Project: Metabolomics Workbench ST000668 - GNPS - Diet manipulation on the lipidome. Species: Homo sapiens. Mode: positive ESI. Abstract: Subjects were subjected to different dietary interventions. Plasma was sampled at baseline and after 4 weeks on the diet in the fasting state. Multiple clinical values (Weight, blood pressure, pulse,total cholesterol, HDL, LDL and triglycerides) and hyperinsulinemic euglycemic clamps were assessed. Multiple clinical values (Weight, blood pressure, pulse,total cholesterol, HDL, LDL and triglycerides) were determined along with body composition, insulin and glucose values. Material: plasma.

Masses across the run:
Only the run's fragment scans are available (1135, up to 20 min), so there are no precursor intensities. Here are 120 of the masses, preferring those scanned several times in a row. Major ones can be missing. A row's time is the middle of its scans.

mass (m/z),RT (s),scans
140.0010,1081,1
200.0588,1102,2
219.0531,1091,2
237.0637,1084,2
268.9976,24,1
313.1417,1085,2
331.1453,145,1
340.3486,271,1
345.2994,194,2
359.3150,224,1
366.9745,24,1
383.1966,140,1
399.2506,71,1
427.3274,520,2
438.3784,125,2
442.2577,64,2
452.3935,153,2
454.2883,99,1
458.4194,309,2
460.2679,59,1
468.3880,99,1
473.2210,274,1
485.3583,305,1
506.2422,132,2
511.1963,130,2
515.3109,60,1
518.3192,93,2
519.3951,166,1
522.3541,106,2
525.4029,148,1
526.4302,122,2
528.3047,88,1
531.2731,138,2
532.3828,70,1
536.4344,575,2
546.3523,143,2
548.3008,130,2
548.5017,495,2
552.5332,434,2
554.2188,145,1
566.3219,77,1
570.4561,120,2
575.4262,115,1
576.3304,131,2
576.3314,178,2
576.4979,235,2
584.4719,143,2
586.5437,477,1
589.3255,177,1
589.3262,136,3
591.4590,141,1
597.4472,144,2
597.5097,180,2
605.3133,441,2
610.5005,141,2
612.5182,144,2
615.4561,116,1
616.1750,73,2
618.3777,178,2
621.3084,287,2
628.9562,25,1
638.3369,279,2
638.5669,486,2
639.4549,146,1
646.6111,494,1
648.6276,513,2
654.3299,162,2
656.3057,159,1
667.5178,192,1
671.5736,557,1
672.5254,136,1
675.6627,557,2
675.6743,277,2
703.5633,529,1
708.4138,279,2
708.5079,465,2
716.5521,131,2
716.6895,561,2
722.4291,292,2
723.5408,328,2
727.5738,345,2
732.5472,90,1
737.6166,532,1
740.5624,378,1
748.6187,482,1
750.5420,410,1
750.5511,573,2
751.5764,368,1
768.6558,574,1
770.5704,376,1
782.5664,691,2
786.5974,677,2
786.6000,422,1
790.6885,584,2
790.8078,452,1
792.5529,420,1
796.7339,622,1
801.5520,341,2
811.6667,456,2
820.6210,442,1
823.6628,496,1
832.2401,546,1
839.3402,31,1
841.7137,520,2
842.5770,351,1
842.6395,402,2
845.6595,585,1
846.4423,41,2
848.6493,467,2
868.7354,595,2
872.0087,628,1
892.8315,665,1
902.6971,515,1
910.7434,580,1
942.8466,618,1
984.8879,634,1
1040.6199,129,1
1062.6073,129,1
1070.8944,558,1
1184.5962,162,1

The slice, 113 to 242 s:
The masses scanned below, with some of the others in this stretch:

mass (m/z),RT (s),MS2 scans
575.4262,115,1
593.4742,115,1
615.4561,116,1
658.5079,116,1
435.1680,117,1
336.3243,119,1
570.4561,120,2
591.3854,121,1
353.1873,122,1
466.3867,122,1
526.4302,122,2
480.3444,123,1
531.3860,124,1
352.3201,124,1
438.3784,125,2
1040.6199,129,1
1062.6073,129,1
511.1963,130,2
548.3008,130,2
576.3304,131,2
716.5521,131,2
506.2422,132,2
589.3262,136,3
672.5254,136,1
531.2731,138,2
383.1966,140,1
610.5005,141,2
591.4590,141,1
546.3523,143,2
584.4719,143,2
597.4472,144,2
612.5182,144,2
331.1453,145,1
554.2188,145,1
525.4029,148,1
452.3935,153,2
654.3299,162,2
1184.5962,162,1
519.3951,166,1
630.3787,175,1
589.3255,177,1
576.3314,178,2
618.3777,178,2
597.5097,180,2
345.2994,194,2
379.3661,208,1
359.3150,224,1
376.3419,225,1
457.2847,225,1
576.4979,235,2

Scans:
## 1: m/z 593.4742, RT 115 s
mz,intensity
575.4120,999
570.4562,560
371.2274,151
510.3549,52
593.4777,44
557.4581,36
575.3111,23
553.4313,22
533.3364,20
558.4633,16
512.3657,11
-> Tentative composition C36H65O6+. This scan alone may not settle the call. Much of the strong signal is not assigned to this ion.

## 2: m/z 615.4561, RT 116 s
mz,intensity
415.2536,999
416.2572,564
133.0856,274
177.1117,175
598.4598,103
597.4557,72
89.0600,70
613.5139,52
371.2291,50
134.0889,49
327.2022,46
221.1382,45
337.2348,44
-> Ranked ion formulas (unconfirmed): C33H63N2O8+, score 0.10. Low-mass fragments fit 89.0600 C4H9O2+.

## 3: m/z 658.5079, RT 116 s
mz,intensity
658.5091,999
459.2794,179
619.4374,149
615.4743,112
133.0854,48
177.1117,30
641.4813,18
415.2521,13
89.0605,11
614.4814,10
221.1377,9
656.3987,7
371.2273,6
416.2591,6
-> Tentative composition C33H72NO11+. This scan alone may not settle the call.

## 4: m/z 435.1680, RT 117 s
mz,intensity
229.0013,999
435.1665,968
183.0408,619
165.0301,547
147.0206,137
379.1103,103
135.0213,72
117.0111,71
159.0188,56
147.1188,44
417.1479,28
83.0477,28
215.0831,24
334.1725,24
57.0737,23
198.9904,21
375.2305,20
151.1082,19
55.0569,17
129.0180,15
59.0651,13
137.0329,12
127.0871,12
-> Likely formula C19H32O7P2 ([M+H]+, ion C19H33O7P2+). Class: Benzene and substituted derivatives.
Fragment ions: 135.0213 = C4H8O3P+; 147.0206 = C5H8O3P+; 165.0301 = C5H10O4P+; 229.0013 = C5H11O6P2+; 435.1665 = C19H33O7P2+ precursor
Candidates for C19H32O7P2 [M+H]+, with the chance of each: CC(C)(C)c1ccc(OP2OCC(CO)(COP(O)O)CO2)c(C(C)(C)C)c1 (in silico): 20%; not listed: 80%

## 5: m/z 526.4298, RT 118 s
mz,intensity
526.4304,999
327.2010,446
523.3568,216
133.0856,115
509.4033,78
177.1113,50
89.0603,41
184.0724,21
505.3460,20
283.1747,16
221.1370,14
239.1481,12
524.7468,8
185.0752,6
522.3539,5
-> Likely formula C27H56O8 ([M+NH4]+, ion C27H60NO8+). Class: Organooxygen compounds.
Fragment ions: 327.2010 = C14H31O8+; 509.4033 = C27H57O8+ (loss of NH3); 526.4304 = C27H60NO8+ precursor

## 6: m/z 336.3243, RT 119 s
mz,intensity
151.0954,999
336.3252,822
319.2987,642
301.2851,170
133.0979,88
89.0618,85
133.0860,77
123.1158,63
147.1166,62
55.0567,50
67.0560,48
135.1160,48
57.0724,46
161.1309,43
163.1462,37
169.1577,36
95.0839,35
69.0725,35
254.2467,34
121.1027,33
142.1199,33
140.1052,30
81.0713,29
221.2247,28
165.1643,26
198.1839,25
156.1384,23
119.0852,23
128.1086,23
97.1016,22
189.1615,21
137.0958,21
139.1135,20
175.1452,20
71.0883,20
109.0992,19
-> Tentative composition C22H42NO+. This scan alone may not settle the call.

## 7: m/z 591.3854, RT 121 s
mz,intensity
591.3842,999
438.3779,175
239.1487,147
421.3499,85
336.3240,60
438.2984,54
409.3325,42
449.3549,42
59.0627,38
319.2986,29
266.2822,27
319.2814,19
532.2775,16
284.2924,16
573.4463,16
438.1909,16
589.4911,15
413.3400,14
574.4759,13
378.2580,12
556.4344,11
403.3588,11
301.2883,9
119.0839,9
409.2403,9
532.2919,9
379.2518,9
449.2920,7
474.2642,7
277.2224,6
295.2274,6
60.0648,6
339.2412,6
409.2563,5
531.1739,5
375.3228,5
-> Tentative composition C29H60KO9+. Another ion of the same compound would help confirm this.

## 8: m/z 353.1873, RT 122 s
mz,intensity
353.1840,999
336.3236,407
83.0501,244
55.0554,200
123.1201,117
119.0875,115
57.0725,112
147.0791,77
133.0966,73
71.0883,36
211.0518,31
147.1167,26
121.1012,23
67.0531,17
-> Tentative composition C21H25N2O3+. This scan alone may not settle the call.

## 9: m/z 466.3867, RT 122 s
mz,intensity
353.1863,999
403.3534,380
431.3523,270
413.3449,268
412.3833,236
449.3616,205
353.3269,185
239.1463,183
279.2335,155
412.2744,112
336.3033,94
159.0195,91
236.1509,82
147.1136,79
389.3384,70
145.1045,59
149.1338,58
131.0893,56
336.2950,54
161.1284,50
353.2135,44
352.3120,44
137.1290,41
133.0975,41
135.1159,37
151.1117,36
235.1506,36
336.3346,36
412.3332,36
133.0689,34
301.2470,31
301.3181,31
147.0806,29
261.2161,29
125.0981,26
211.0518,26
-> Tentative composition C28H52NO4+. This scan alone may not settle the call.

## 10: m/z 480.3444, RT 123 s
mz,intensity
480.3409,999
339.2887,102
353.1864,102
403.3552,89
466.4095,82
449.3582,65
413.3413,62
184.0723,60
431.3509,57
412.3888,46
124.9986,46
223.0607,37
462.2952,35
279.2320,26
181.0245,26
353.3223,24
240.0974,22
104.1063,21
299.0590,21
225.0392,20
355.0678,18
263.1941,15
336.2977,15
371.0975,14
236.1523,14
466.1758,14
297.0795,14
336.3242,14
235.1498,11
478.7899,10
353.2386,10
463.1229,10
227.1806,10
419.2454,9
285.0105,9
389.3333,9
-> A weak lead: LPC O-16:1, C24H50NO6P, [M+H]+.

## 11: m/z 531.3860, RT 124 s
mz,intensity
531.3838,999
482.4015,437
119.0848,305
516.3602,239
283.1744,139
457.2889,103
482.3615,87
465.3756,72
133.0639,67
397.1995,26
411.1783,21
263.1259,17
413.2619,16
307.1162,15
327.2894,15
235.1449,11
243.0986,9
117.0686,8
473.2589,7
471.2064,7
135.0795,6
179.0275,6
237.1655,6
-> Appears at about the same time as scan 5, and the two masses fit one molecule, C27H56O8, as [M+NH4]+ there and [M+Na]+ here. That would make the ion C27H56NaO8+.
Fragment ions: 119.0848 = C9H11+; 133.0639 = C9H9O+; 283.1744 = C12H27O7+; 465.3756 = C25H53O7+ (loss of C2H3NaO); 531.3838 = C27H56NaO8+ precursor

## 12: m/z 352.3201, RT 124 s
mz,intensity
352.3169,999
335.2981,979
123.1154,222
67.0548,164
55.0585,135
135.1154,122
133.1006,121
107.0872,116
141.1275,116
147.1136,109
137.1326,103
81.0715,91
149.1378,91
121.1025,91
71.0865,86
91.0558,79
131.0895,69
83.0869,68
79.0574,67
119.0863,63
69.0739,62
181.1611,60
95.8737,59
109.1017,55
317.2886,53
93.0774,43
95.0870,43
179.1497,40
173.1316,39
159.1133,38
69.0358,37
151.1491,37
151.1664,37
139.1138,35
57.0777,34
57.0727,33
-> Low-mass fragments fit 141.1275 C9H17O+, 137.1326 C10H17+, 133.1006 C10H13+, 119.0863 C9H11+, 109.1017 C8H13+, 67.0548 C5H7+.

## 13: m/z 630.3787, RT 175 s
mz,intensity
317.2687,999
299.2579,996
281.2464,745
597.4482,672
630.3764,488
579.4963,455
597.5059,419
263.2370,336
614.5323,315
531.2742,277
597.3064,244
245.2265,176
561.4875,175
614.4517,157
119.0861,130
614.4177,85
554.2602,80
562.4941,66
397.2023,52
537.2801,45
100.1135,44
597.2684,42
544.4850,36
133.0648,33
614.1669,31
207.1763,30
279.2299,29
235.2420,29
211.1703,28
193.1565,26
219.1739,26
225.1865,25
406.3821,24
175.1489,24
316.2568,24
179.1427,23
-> Ranked ion formulas (unconfirmed): C39H52NO6+, score 0.11. Low-mass fragments fit 119.0861 C9H11+.

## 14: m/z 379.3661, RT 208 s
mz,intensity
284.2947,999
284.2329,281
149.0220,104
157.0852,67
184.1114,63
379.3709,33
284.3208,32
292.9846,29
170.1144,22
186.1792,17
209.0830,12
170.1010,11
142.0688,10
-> Ranked ion formulas (unconfirmed): C24H47N2O+, score 0.13.

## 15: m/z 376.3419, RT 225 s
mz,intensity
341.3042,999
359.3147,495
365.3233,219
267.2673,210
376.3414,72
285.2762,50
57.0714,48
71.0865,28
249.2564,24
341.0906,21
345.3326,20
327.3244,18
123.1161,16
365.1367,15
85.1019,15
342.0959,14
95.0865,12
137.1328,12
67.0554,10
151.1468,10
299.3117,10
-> Likely formula C21H42O4 ([M+NH4]+, ion C21H46NO4+). Class: Glycerolipids.
Fragment ions: 267.2673 = C18H35O+; 341.3042 = C21H41O3+ (loss of H2O + NH3); 359.3147 = C21H43O4+ (loss of NH3); 376.3414 = C21H46NO4+ precursor

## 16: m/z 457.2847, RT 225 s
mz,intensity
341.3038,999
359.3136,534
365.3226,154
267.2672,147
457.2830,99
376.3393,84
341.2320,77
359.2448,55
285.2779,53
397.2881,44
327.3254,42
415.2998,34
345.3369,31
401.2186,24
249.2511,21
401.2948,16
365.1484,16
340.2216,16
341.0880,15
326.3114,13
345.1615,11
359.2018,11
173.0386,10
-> Ranked ion formulas (unconfirmed): C21H47O6P2+, score 0.09.

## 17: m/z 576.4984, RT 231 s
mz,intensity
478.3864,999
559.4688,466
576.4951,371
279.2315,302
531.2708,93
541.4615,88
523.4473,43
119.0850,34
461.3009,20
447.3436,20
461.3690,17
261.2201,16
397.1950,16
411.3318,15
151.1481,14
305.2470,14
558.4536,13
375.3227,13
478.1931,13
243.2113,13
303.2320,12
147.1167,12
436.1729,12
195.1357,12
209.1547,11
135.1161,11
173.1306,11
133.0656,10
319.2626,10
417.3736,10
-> Ion formula C36H66NO4+; adduct and structure open. Class: Fatty Acyls.
Fragment ions: 279.2315 = C18H31O2+; 478.3864 = C29H52NO4+ (loss of C7H14); 523.4473 = C36H59O2+ (loss of 2 H2O + NH3); 541.4615 = C36H61O3+ (loss of H2O + NH3); 559.4688 = C36H63O4+ (loss of NH3); 576.4951 = C36H66NO4+ precursor

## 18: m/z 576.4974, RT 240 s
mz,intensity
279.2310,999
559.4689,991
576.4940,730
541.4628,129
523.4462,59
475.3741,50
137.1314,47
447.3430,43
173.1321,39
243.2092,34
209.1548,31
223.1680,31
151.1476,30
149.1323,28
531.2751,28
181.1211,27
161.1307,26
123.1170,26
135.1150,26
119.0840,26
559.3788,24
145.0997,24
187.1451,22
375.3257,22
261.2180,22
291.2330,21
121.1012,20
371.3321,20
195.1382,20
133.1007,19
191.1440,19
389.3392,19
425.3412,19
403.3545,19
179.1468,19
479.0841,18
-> Ion formula C36H66NO4+; adduct and structure open.
Fragment ions: 137.1314 = C10H17+; 279.2310 = C18H31O2+; 541.4628 = C36H61O3+ (loss of H2O + NH3); 559.4689 = C36H63O4+ (loss of NH3); 576.4940 = C36H66NO4+ precursor

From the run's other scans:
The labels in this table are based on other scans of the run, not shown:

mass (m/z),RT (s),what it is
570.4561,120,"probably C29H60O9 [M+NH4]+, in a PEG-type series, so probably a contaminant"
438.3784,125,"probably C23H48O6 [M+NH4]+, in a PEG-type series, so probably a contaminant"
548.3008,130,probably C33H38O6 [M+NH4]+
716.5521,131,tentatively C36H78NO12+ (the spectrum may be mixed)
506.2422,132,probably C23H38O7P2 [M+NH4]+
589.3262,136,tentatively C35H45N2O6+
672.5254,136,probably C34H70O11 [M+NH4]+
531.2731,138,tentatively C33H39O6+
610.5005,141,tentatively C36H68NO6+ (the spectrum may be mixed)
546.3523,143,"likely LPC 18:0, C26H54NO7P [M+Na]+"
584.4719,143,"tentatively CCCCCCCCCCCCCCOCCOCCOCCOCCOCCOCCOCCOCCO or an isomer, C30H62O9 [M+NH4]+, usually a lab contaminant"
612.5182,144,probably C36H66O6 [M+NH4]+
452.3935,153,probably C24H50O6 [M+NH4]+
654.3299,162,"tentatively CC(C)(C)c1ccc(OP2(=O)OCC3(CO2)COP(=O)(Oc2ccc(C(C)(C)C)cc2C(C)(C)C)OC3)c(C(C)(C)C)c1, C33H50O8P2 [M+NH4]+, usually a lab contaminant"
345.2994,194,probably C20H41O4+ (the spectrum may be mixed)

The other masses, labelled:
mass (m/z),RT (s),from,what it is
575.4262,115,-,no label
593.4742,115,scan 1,tentatively C36H65O6+ (the spectrum may be mixed)
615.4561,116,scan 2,no label
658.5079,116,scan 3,tentatively C33H72NO11+
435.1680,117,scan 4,probably C19H32O7P2 [M+H]+
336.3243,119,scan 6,tentatively C22H42NO+
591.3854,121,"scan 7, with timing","probably [M+K]+ of the molecule that gives 570.4561 (C29H60O9), in a PEG-type series, so probably a contaminant"
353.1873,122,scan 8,tentatively C21H25N2O3+
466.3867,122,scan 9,tentatively C28H52NO4+
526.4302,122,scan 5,"probably C27H56O8 [M+NH4]+, in a PEG-type series, so probably a contaminant"
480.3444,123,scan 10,"tentatively LPC O-16:1, C24H50NO6P [M+H]+"
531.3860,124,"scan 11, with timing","probably [M+Na]+ of the molecule that gives 526.4302 (C27H56O8), in a PEG-type series, so probably a contaminant"
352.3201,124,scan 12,no label
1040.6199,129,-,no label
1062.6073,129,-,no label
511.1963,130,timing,probably [M+Na]+ of the molecule that gives 506.2422 (C23H38O7P2)
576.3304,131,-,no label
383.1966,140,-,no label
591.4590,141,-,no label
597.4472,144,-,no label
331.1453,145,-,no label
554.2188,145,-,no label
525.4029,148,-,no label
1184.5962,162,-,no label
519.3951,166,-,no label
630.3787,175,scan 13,no label
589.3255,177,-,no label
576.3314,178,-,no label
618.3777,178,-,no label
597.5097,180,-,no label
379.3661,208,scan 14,no label
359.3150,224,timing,probably [M+H]+ of the molecule that gives 376.3419 (C21H42O4)
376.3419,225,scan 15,probably C21H42O4 [M+NH4]+
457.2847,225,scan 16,no label
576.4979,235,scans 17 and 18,C36H66NO4+

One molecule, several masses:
- At 120 s, 2 masses probably come from one molecule, C29H60O9, in a PEG-type series, so probably a contaminant: 570.4561 [M+NH4]+ and 591.3854 [M+K]+.
- At 122 s, 2 masses probably come from one molecule, C27H56O8, in a PEG-type series, so probably a contaminant: 526.4302 [M+NH4]+ and 531.3860 [M+Na]+.
- At 132 s, 2 masses probably come from one molecule, C23H38O7P2: 506.2422 [M+NH4]+ and 511.1963 [M+Na]+.
- At 225 s, 2 masses probably come from one molecule, C21H42O4: 376.3419 [M+NH4]+ and 359.3150 [M+H]+.